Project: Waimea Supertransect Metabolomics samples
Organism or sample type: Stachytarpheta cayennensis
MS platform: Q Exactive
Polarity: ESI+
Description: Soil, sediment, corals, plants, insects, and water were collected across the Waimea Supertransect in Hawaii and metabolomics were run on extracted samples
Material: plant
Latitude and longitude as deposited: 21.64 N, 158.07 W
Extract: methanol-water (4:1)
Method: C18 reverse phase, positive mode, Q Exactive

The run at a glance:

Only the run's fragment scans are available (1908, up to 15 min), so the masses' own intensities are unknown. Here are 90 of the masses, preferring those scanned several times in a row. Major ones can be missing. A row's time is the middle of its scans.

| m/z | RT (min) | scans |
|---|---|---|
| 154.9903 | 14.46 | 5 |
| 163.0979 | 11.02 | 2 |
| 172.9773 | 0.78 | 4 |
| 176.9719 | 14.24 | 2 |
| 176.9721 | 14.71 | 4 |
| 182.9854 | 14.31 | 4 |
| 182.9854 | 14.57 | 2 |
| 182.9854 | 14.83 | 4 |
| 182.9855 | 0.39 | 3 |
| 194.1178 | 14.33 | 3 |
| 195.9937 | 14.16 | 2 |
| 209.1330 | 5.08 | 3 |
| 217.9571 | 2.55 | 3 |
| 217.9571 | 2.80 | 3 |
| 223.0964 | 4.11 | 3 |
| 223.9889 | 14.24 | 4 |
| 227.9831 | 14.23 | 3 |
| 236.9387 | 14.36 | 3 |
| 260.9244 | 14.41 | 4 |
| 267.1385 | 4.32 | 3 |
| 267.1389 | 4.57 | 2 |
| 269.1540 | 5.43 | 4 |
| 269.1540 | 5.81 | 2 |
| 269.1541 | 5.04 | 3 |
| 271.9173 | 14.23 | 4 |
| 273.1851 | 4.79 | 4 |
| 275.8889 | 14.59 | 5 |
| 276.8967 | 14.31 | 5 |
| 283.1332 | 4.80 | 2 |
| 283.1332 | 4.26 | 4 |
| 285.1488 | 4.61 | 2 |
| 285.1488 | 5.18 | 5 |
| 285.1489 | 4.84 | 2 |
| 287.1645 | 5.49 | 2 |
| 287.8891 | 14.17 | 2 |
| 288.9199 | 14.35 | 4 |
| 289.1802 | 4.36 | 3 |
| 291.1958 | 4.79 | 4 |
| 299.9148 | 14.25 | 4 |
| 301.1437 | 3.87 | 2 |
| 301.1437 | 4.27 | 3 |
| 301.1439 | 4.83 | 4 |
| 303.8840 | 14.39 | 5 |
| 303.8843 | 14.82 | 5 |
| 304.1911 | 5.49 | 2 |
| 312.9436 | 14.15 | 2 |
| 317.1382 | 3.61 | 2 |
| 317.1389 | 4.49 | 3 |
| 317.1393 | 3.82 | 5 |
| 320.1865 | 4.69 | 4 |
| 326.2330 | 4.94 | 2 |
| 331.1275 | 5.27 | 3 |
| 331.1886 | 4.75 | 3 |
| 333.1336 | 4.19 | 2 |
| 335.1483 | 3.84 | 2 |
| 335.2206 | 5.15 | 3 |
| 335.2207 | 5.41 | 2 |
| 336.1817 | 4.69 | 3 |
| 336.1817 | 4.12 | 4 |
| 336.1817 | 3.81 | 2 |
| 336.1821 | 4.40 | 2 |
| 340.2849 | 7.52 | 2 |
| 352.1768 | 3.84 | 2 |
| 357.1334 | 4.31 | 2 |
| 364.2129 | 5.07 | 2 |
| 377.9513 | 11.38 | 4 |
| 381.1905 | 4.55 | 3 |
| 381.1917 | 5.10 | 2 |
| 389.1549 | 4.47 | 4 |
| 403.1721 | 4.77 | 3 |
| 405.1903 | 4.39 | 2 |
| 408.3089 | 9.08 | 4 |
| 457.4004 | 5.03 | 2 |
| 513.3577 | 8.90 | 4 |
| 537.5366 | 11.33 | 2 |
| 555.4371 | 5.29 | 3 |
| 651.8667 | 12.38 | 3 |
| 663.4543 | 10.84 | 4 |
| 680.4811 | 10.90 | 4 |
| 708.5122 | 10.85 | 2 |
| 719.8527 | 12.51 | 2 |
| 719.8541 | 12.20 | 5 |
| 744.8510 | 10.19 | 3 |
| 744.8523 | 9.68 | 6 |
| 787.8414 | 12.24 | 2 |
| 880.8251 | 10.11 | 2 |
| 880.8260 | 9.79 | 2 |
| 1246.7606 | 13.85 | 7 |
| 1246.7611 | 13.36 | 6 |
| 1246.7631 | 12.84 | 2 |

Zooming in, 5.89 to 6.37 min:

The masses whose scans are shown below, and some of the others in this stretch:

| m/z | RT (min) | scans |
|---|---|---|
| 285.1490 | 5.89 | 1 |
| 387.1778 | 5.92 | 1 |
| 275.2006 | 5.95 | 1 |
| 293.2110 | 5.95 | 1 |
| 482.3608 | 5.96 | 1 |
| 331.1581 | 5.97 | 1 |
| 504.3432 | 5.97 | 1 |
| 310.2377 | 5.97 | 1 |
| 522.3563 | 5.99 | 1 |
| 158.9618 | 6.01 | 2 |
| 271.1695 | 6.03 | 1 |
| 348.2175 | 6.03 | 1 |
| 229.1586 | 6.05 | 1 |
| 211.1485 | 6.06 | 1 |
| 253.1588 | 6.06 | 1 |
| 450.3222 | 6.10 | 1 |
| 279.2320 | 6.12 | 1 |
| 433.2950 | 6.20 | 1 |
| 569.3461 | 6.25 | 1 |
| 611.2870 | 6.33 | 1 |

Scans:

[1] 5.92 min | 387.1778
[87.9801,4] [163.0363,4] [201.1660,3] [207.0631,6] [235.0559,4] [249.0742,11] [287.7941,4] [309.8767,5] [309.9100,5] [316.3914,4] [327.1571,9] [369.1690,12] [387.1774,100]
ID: Ion C20H28NaO6+, likely [M+Na]+ of C20H28O6; structure open.
Peak formulas, by exact mass:
- m/z 163.0363 C7H8NaO3+
- m/z 207.0631 C9H12NaO4+ loss of C11H16O2
- m/z 249.0742 C11H14NaO5+ loss of C9H14O
- m/z 327.1571 C18H24NaO4+ loss of C2H4O2
- m/z 369.1690 C20H26NaO5+ loss of H2O
- m/z 387.1774 C20H28NaO6+ (precursor)

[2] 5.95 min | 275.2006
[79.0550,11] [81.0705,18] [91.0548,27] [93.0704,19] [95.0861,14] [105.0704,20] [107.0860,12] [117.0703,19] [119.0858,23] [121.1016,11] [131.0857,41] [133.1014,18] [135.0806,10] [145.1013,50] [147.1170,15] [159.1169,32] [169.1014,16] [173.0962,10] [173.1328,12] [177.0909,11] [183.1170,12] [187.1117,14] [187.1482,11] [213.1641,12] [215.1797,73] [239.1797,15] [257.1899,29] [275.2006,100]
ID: Composition C18H27O2+; not identified further.
Peak formulas, by exact mass:
- m/z 79.0550 C6H7+ loss of C12H20O2
- m/z 81.0705 C6H9+ loss of C12H18O2
- m/z 91.0548 C7H7+ loss of C11H20O2
- m/z 93.0704 C7H9+ loss of C11H18O2
- m/z 95.0861 C7H11+ loss of C11H16O2
- m/z 105.0704 C8H9+ loss of C10H18O2
- m/z 107.0860 C8H11+ loss of C10H16O2
- m/z 117.0703 C9H9+ loss of C9H18O2
- m/z 119.0858 C9H11+ loss of C9H16O2
- m/z 121.1016 C9H13+ loss of C9H14O2
- m/z 131.0857 C10H11+ loss of C8H16O2
- m/z 133.1014 C10H13+ loss of C8H14O2
- m/z 135.0806 C9H11O+ loss of C9H16O
- m/z 145.1013 C11H13+ loss of C7H14O2
- m/z 147.1170 C11H15+ loss of C7H12O2
- m/z 159.1169 C12H15+ loss of C6H12O2
- m/z 173.0962 C12H13O+ loss of C6H14O
- m/z 173.1328 C13H17+ loss of C5H10O2
- m/z 177.0909 C11H13O2+ loss of C7H14
- m/z 187.1117 C13H15O+ loss of C5H12O
- m/z 187.1482 C14H19+ loss of C4H8O2
- m/z 213.1641 C16H21+ loss of C2H6O2
- m/z 215.1797 C16H23+ loss of C2H4O2
- m/z 239.1797 C18H23+ loss of 2 H2O
- m/z 257.1899 C18H25O+ loss of H2O
- m/z 275.2006 C18H27O2+ (precursor)

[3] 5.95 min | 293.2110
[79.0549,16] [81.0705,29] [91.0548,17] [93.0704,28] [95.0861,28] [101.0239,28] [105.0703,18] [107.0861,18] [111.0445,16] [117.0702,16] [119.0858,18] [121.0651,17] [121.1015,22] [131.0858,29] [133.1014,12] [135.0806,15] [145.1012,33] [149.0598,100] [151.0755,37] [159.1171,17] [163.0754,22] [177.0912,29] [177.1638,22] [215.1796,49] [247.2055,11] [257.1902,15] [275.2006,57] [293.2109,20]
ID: Composition C18H29O3+; not identified further.
Peak formulas, by exact mass:
- m/z 79.0549 C6H7+
- m/z 81.0705 C6H9+
- m/z 91.0548 C7H7+
- m/z 93.0704 C7H9+
- m/z 95.0861 C7H11+ loss of C11H18O3
- m/z 101.0239 C4H5O3+ loss of C14H24
- m/z 105.0703 C8H9+ loss of C10H20O3
- m/z 107.0861 C8H11+ loss of C10H18O3
- m/z 111.0445 C6H7O2+ loss of C12H22O
- m/z 117.0702 C9H9+ loss of C9H20O3
- m/z 119.0858 C9H11+ loss of C9H18O3
- m/z 121.0651 C8H9O+ loss of C10H20O2
- m/z 121.1015 C9H13+ loss of C9H16O3
- m/z 131.0858 C10H11+ loss of C8H18O3
- m/z 133.1014 C10H13+ loss of C8H16O3
- m/z 135.0806 C9H11O+ loss of C9H18O2
- m/z 145.1012 C11H13+ loss of C7H16O3
- m/z 149.0598 C9H9O2+ loss of C9H20O
- m/z 151.0755 C9H11O2+ loss of C9H18O
- m/z 159.1171 C12H15+ loss of C6H14O3
- m/z 163.0754 C10H11O2+ loss of C8H18O
- m/z 177.0912 C11H13O2+ loss of C7H16O
- m/z 177.1638 C13H21+ loss of C5H8O3
- m/z 215.1796 C16H23+ loss of C2H6O3
- m/z 247.2055 C17H27O+ loss of CH2O2
- m/z 257.1902 C18H25O+ loss of 2 H2O
- m/z 275.2006 C18H27O2+ loss of H2O
- m/z 293.2109 C18H29O3+ (precursor)

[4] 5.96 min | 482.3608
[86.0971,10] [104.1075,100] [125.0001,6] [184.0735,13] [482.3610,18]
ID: Likely the lipid LPC O-16:0 (C24H52NO6P, [M+H]+).
Peak formulas, by exact mass:
- m/z 86.0971 C5H12N+
- m/z 104.1075 C5H14NO+
- m/z 125.0001 C2H6O4P+
- m/z 184.0735 C5H15NO4P+
- m/z 482.3610 C24H53NO6P+ (precursor)

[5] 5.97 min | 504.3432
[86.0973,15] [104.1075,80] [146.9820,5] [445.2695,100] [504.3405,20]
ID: Appears at about the same time as scan 4, and the two masses fit one molecule, C24H52NO6P, as [M+H]+ there and [M+Na]+ here. A weak lead: LPC O-16:0, C24H52NO6P, [M+Na]+.
Peak formulas, by exact mass:
- m/z 86.0973 C5H12N+
- m/z 104.1075 C5H14NO+
- m/z 146.9820 C2H5NaO4P+
- m/z 445.2695 C21H43NaO6P+ loss of C3H9N
- m/z 504.3405 C24H52NNaO6P+ (precursor)

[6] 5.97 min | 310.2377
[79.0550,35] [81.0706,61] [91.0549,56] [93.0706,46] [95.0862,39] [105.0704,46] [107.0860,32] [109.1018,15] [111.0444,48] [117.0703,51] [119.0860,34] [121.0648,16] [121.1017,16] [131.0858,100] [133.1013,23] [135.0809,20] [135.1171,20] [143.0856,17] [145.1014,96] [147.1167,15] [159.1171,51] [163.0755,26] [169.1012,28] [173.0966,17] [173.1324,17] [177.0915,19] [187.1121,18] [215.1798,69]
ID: Ion C18H32NO3+, likely [M+NH4]+ of C18H28O3; structure open.
Peak formulas, by exact mass:
- m/z 79.0550 C6H7+
- m/z 81.0706 C6H9+
- m/z 91.0549 C7H7+
- m/z 93.0706 C7H9+
- m/z 95.0862 C7H11+
- m/z 105.0704 C8H9+
- m/z 107.0860 C8H11+
- m/z 109.1018 C8H13+
- m/z 111.0444 C6H7O2+ loss of C12H25NO
- m/z 117.0703 C9H9+
- m/z 119.0860 C9H11+ loss of C9H21NO3
- m/z 121.0648 C8H9O+ loss of C10H23NO2
- m/z 121.1017 C9H13+ loss of C9H19NO3
- m/z 131.0858 C10H11+
- m/z 133.1013 C10H13+ loss of C8H19NO3
- m/z 135.0809 C9H11O+ loss of C9H21NO2
- m/z 135.1171 C10H15+ loss of C8H17NO3
- m/z 143.0856 C11H11+
- m/z 145.1014 C11H13+
- m/z 147.1167 C11H15+ loss of C7H17NO3
- m/z 159.1171 C12H15+
- m/z 163.0755 C10H11O2+
- m/z 169.1012 C13H13+
- m/z 215.1798 C16H23+

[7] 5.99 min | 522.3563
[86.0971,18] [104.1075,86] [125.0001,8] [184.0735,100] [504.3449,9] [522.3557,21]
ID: lysophosphatidylcholine; LPC 18:1; C26H52NO7P; [M+H]+. Double-bond position and branching are not determined.
Peak formulas, by exact mass:
- m/z 86.0971 C5H12N+
- m/z 104.1075 C5H14NO+
- m/z 125.0001 C2H6O4P+
- m/z 184.0735 C5H15NO4P+
- m/z 504.3449 C26H51NO6P+ loss of H2O
- m/z 522.3557 C26H53NO7P+ (precursor)

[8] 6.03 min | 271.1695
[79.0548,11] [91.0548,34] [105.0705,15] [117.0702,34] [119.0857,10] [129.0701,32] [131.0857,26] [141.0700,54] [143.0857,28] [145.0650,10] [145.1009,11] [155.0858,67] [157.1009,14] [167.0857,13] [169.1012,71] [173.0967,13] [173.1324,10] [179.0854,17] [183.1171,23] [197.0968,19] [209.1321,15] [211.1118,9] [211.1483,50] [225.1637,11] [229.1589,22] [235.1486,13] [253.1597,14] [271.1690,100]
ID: Composition C18H23O2+; not identified further.
Peak formulas, by exact mass:
- m/z 79.0548 C6H7+ loss of C12H16O2
- m/z 91.0548 C7H7+ loss of C11H16O2
- m/z 105.0705 C8H9+ loss of C10H14O2
- m/z 117.0702 C9H9+ loss of C9H14O2
- m/z 119.0857 C9H11+ loss of C9H12O2
- m/z 129.0701 C10H9+ loss of C8H14O2
- m/z 131.0857 C10H11+ loss of C8H12O2
- m/z 141.0700 C11H9+ loss of C7H14O2
- m/z 143.0857 C11H11+ loss of C7H12O2
- m/z 145.0650 C10H9O+ loss of C8H14O
- m/z 145.1009 C11H13+ loss of C7H10O2
- m/z 155.0858 C12H11+ loss of C6H12O2
- m/z 157.1009 C12H13+ loss of C6H10O2
- m/z 167.0857 C13H11+ loss of C5H12O2
- m/z 169.1012 C13H13+ loss of C5H10O2
- m/z 173.0967 C12H13O+ loss of C6H10O
- m/z 173.1324 C13H17+ loss of C5H6O2
- m/z 183.1171 C14H15+ loss of C4H8O2
- m/z 197.0968 C14H13O+ loss of C4H10O
- m/z 211.1118 C15H15O+ loss of C3H8O
- m/z 211.1483 C16H19+ loss of C2H4O2
- m/z 225.1637 C17H21+ loss of CH2O2
- m/z 229.1589 C16H21O+ loss of C2H2O
- m/z 235.1486 C18H19+ loss of 2 H2O
- m/z 253.1597 C18H21O+ loss of H2O
- m/z 271.1690 C18H23O2+ (precursor)

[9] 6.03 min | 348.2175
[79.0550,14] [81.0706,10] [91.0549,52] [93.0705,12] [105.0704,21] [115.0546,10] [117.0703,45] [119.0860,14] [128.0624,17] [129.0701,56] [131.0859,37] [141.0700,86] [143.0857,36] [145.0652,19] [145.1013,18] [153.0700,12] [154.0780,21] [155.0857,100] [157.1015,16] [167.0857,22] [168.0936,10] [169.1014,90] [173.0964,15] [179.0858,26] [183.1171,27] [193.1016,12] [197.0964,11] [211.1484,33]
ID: Ion C20H30NO4+, likely [M+NH4]+ of C20H26O4; structure open.
Peak formulas, by exact mass:
- m/z 79.0550 C6H7+
- m/z 81.0706 C6H9+
- m/z 91.0549 C7H7+
- m/z 93.0705 C7H9+
- m/z 105.0704 C8H9+
- m/z 115.0546 C9H7+
- m/z 117.0703 C9H9+
- m/z 119.0860 C9H11+
- m/z 128.0624 C10H8+•
- m/z 129.0701 C10H9+
- m/z 131.0859 C10H11+
- m/z 141.0700 C11H9+
- m/z 143.0857 C11H11+
- m/z 145.0652 C10H9O+
- m/z 145.1013 C11H13+
- m/z 153.0700 C12H9+
- m/z 154.0780 C12H10+•
- m/z 155.0857 C12H11+ loss of C8H19NO4
- m/z 157.1015 C12H13+ loss of C8H17NO4
- m/z 167.0857 C13H11+
- m/z 168.0936 C13H12+•
- m/z 169.1014 C13H13+ loss of C7H17NO4
- m/z 173.0964 C12H13O+ loss of C8H17NO3
- m/z 179.0858 C14H11+
- m/z 183.1171 C14H15+ loss of C6H15NO4
- m/z 211.1484 C16H19+ loss of C4H11NO4

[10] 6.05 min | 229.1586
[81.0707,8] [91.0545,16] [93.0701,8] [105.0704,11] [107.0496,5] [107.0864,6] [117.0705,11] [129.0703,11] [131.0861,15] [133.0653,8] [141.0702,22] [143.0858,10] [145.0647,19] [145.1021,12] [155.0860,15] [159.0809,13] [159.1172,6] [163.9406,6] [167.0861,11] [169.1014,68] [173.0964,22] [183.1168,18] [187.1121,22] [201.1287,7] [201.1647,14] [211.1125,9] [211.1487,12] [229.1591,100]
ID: Composition C16H21O+; not identified further.
Peak formulas, by exact mass:
- m/z 81.0707 C6H9+ loss of C10H12O
- m/z 91.0545 C7H7+ loss of C9H14O
- m/z 93.0701 C7H9+ loss of C9H12O
- m/z 105.0704 C8H9+ loss of C8H12O
- m/z 107.0496 C7H7O+ loss of C9H14
- m/z 107.0864 C8H11+ loss of C8H10O
- m/z 117.0705 C9H9+ loss of C7H12O
- m/z 129.0703 C10H9+ loss of C6H12O
- m/z 131.0861 C10H11+ loss of C6H10O
- m/z 133.0653 C9H9O+ loss of C7H12
- m/z 141.0702 C11H9+ loss of C5H12O
- m/z 143.0858 C11H11+ loss of C5H10O
- m/z 145.0647 C10H9O+ loss of C6H12
- m/z 145.1021 C11H13+ loss of C5H8O
- m/z 155.0860 C12H11+ loss of C4H10O
- m/z 159.0809 C11H11O+ loss of C5H10
- m/z 159.1172 C12H15+ loss of C4H6O
- m/z 167.0861 C13H11+
- m/z 169.1014 C13H13+ loss of C3H8O
- m/z 173.0964 C12H13O+ loss of C4H8
- m/z 183.1168 C14H15+ loss of C2H6O
- m/z 187.1121 C13H15O+ loss of C3H6
- m/z 201.1287 C14H17O+ loss of C2H4
- m/z 201.1647 C15H21+ loss of CO
- m/z 211.1487 C16H19+ loss of H2O
- m/z 229.1591 C16H21O+ (precursor)

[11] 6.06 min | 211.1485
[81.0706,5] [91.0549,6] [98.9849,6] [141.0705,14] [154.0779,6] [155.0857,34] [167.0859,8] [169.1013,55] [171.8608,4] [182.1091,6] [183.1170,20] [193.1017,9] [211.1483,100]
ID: Composition C16H19+; not identified further.
Peak formulas, by exact mass:
- m/z 81.0706 C6H9+ loss of C10H10
- m/z 91.0549 C7H7+ loss of C9H12
- m/z 141.0705 C11H9+ loss of C5H10
- m/z 154.0779 C12H10+•
- m/z 155.0857 C12H11+ loss of C4H8
- m/z 167.0859 C13H11+ loss of C3H8
- m/z 169.1013 C13H13+ loss of C3H6
- m/z 182.1091 C14H14+•
- m/z 183.1170 C14H15+ loss of C2H4
- m/z 211.1483 C16H19+ (precursor)

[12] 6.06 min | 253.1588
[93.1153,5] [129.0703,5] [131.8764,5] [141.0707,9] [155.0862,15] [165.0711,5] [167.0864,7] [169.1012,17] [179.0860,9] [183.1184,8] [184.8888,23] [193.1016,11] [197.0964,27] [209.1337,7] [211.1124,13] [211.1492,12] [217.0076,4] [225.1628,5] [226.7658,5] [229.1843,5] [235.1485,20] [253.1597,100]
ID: Composition C18H21O+; not identified further.
Peak formulas, by exact mass:
- m/z 129.0703 C10H9+ loss of C8H12O
- m/z 141.0707 C11H9+ loss of C7H12O
- m/z 155.0862 C12H11+ loss of C6H10O
- m/z 165.0711 C13H9+ loss of C5H12O
- m/z 167.0864 C13H11+ loss of C5H10O
- m/z 169.1012 C13H13+ loss of C5H8O
- m/z 179.0860 C14H11+ loss of C4H10O
- m/z 183.1184 C14H15+ loss of C4H6O
- m/z 193.1016 C15H13+ loss of C3H8O
- m/z 197.0964 C14H13O+ loss of C4H8
- m/z 209.1337 C16H17+ loss of C2H4O
- m/z 211.1124 C15H15O+ loss of C3H6
- m/z 211.1492 C16H19+ loss of C2H2O
- m/z 235.1485 C18H19+ loss of H2O
- m/z 253.1597 C18H21O+ (precursor)

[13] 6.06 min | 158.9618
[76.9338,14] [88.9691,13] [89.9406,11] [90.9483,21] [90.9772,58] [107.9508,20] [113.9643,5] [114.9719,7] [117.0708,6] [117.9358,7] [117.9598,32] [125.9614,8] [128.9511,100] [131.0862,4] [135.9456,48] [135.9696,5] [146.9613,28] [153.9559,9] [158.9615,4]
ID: Reads as salt cluster ion.

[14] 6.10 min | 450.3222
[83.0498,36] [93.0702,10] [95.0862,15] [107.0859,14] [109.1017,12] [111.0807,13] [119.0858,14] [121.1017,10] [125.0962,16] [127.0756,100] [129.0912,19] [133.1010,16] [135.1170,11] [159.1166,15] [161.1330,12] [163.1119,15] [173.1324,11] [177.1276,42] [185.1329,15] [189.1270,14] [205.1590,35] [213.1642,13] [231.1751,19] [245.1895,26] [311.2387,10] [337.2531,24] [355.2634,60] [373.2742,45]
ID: Ion C26H44NO5+, likely [M+NH4]+ of C26H40O5; structure open. Class: Steroids and steroid derivatives.
Peak formulas, by exact mass:
- m/z 83.0498 C5H7O+
- m/z 93.0702 C7H9+
- m/z 95.0862 C7H11+
- m/z 107.0859 C8H11+
- m/z 109.1017 C8H13+
- m/z 111.0807 C7H11O+
- m/z 119.0858 C9H11+
- m/z 121.1017 C9H13+
- m/z 125.0962 C8H13O+
- m/z 127.0756 C7H11O2+
- m/z 129.0912 C7H13O2+
- m/z 133.1010 C10H13+
- m/z 135.1170 C10H15+
- m/z 159.1166 C12H15+
- m/z 161.1330 C12H17+
- m/z 163.1119 C11H15O+
- m/z 173.1324 C13H17+
- m/z 177.1276 C12H17O+
- m/z 185.1329 C14H17+
- m/z 205.1590 C14H21O+
- m/z 213.1642 C16H21+
- m/z 231.1751 C16H23O+
- m/z 337.2531 C24H33O+
- m/z 355.2634 C24H35O2+
- m/z 373.2742 C24H37O3+ loss of C2H7NO2

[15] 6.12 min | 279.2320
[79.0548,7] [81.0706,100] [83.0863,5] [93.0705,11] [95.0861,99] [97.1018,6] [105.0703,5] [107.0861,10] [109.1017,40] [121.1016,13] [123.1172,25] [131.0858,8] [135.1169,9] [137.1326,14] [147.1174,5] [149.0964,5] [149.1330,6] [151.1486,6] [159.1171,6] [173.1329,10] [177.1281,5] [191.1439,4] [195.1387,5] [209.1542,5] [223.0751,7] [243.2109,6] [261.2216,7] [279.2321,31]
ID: C18H30O2, seen as [M+H]+: FA 18:3. (fatty acid).
Peak formulas, by exact mass:
- m/z 79.0548 C6H7+
- m/z 81.0706 C6H9+ loss of C12H22O2
- m/z 83.0863 C6H11+ loss of C12H20O2
- m/z 93.0705 C7H9+ loss of C11H22O2
- m/z 95.0861 C7H11+ loss of C11H20O2
- m/z 97.1018 C7H13+ loss of C11H18O2
- m/z 105.0703 C8H9+ loss of C10H22O2
- m/z 107.0861 C8H11+ loss of C10H20O2
- m/z 109.1017 C8H13+ loss of C10H18O2
- m/z 121.1016 C9H13+ loss of C9H18O2
- m/z 123.1172 C9H15+ loss of C9H16O2
- m/z 131.0858 C10H11+
- m/z 135.1169 C10H15+ loss of C8H16O2
- m/z 137.1326 C10H17+ loss of C8H14O2
- m/z 147.1174 C11H15+ loss of C7H16O2
- m/z 149.0964 C10H13O+ loss of C8H18O
- m/z 149.1330 C11H17+ loss of C7H14O2
- m/z 151.1486 C11H19+ loss of C7H12O2
- m/z 177.1281 C12H17O+ loss of C6H14O
- m/z 191.1439 C13H19O+ loss of C5H12O
- m/z 195.1387 C12H19O2+ loss of C6H12
- m/z 209.1542 C13H21O2+ loss of C5H10
- m/z 243.2109 C18H27+ loss of 2 H2O
- m/z 261.2216 C18H29O+ loss of H2O
- m/z 279.2321 C18H31O2+ (precursor)

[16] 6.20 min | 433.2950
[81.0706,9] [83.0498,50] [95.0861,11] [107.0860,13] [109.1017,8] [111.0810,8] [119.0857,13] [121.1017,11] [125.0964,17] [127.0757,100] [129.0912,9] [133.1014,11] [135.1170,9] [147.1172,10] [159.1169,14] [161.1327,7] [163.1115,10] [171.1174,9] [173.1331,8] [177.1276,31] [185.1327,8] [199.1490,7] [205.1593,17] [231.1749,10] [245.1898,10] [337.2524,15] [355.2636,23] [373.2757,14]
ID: Composition C26H41O5+; not identified further.
Peak formulas, by exact mass:
- m/z 81.0706 C6H9+
- m/z 83.0498 C5H7O+
- m/z 95.0861 C7H11+
- m/z 107.0860 C8H11+
- m/z 109.1017 C8H13+
- m/z 111.0810 C7H11O+
- m/z 119.0857 C9H11+
- m/z 121.1017 C9H13+
- m/z 125.0964 C8H13O+
- m/z 127.0757 C7H11O2+
- m/z 129.0912 C7H13O2+
- m/z 133.1014 C10H13+
- m/z 135.1170 C10H15+
- m/z 147.1172 C11H15+
- m/z 159.1169 C12H15+
- m/z 161.1327 C12H17+
- m/z 163.1115 C11H15O+
- m/z 171.1174 C13H15+
- m/z 173.1331 C13H17+
- m/z 177.1276 C12H17O+
- m/z 185.1327 C14H17+
- m/z 199.1490 C15H19+
- m/z 205.1593 C14H21O+
- m/z 231.1749 C16H23O+
- m/z 337.2524 C24H33O+
- m/z 355.2636 C24H35O2+ loss of C2H6O3
- m/z 373.2757 C24H37O3+ loss of C2H4O2

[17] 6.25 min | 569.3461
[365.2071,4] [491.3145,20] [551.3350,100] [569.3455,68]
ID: Ion formula probably C32H50NaO7+.
Peak formulas, by exact mass:
- m/z 491.3145 C30H44NaO4+ loss of C2H6O3
- m/z 551.3350 C32H48NaO6+ loss of H2O
- m/z 569.3455 C32H50NaO7+ (precursor)

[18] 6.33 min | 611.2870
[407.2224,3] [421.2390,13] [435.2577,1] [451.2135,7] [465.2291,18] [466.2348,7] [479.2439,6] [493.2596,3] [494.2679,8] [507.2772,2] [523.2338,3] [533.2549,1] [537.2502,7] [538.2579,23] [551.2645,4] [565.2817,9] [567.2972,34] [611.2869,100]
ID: Ion C35H39N4O6+, likely [M+H]+ of C35H38N4O6; structure open. Class: Tetrapyrroles and derivatives.
Chance of each structure for C35H38N4O6 [M+H]+:
- CCC1=C(C)C2=NC1=CC1=NC(=C(CC(=O)OC)C3=NC(=CC4=NC(=C2)C(CC)=C4C)C(C)C3CCC(=O)O)C(C(=O)O)=C1C (in silico) 6%
- CCC1c2cc3[nH]c4c(c3C)C(=O)C(C(=O)O)c4c3nc(cc4[nH]c(cc(n2)C1C)c(C(C)=O)c4C)C(C)C3CCC(=O)OC 6%
- none of these 88%
Peak formulas, by exact mass:
- m/z 407.2224 C26H31O4+
- m/z 523.2338 C31H31N4O4+ loss of C4H8O2
- m/z 537.2502 C32H33N4O4+ loss of C3H6O2
- m/z 538.2579 C32H34N4O4+•
- m/z 565.2817 C34H37N4O4+ loss of CH2O2
- m/z 567.2972 C34H39N4O4+ loss of CO2
- m/z 611.2869 C35H39N4O6+ (precursor)

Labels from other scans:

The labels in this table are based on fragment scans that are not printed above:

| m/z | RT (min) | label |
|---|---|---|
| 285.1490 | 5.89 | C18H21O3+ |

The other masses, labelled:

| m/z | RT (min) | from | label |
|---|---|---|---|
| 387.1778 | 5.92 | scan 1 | probably C20H28O6 [M+Na]+ |
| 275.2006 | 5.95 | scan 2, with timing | probably [M+H-H2O]+ of the molecule that gives 310.2377 (C18H28O3) |
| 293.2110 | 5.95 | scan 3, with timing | probably [M+H]+ of the molecule that gives 310.2377 (C18H28O3) |
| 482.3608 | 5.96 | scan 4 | likely LPC O-16:0, C24H52NO6P [M+H]+ |
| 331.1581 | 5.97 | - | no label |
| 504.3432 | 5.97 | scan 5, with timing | probably [M+Na]+ of the molecule that gives 482.3608 (likely LPC O-16:0) |
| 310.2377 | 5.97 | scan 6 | probably C18H28O3 [M+NH4]+ |
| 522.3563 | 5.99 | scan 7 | LPC 18:1, C26H52NO7P [M+H]+ |
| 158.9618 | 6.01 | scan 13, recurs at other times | probably a salt cluster ion (perhaps background, or a peak's tail) |
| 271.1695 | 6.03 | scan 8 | C18H23O2+ |
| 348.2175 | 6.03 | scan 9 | probably C20H26O4 [M+NH4]+ |
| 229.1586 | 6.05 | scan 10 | C16H21O+ |
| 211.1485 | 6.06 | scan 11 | C16H19+ |
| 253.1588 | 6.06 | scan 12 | C18H21O+ |
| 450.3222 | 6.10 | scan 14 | probably C26H40O5 [M+NH4]+ |
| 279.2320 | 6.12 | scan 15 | putatively FA 18:3, C18H30O2 [M+H]+ |
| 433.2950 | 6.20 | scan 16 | C26H41O5+ |
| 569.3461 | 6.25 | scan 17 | tentatively C32H50NaO7+ |
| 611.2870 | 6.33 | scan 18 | probably C35H38N4O6 [M+H]+ |

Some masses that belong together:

- At 5.96 min, 2 masses probably come from one molecule, likely LPC O-16:0 (C24H52NO6P): 482.3608 [M+H]+ and 504.3432 [M+Na]+.
- At 5.97 min, 3 masses probably come from one molecule, C18H28O3: 310.2377 [M+NH4]+, 293.2110 [M+H]+ and 275.2006 [M+H-H2O]+.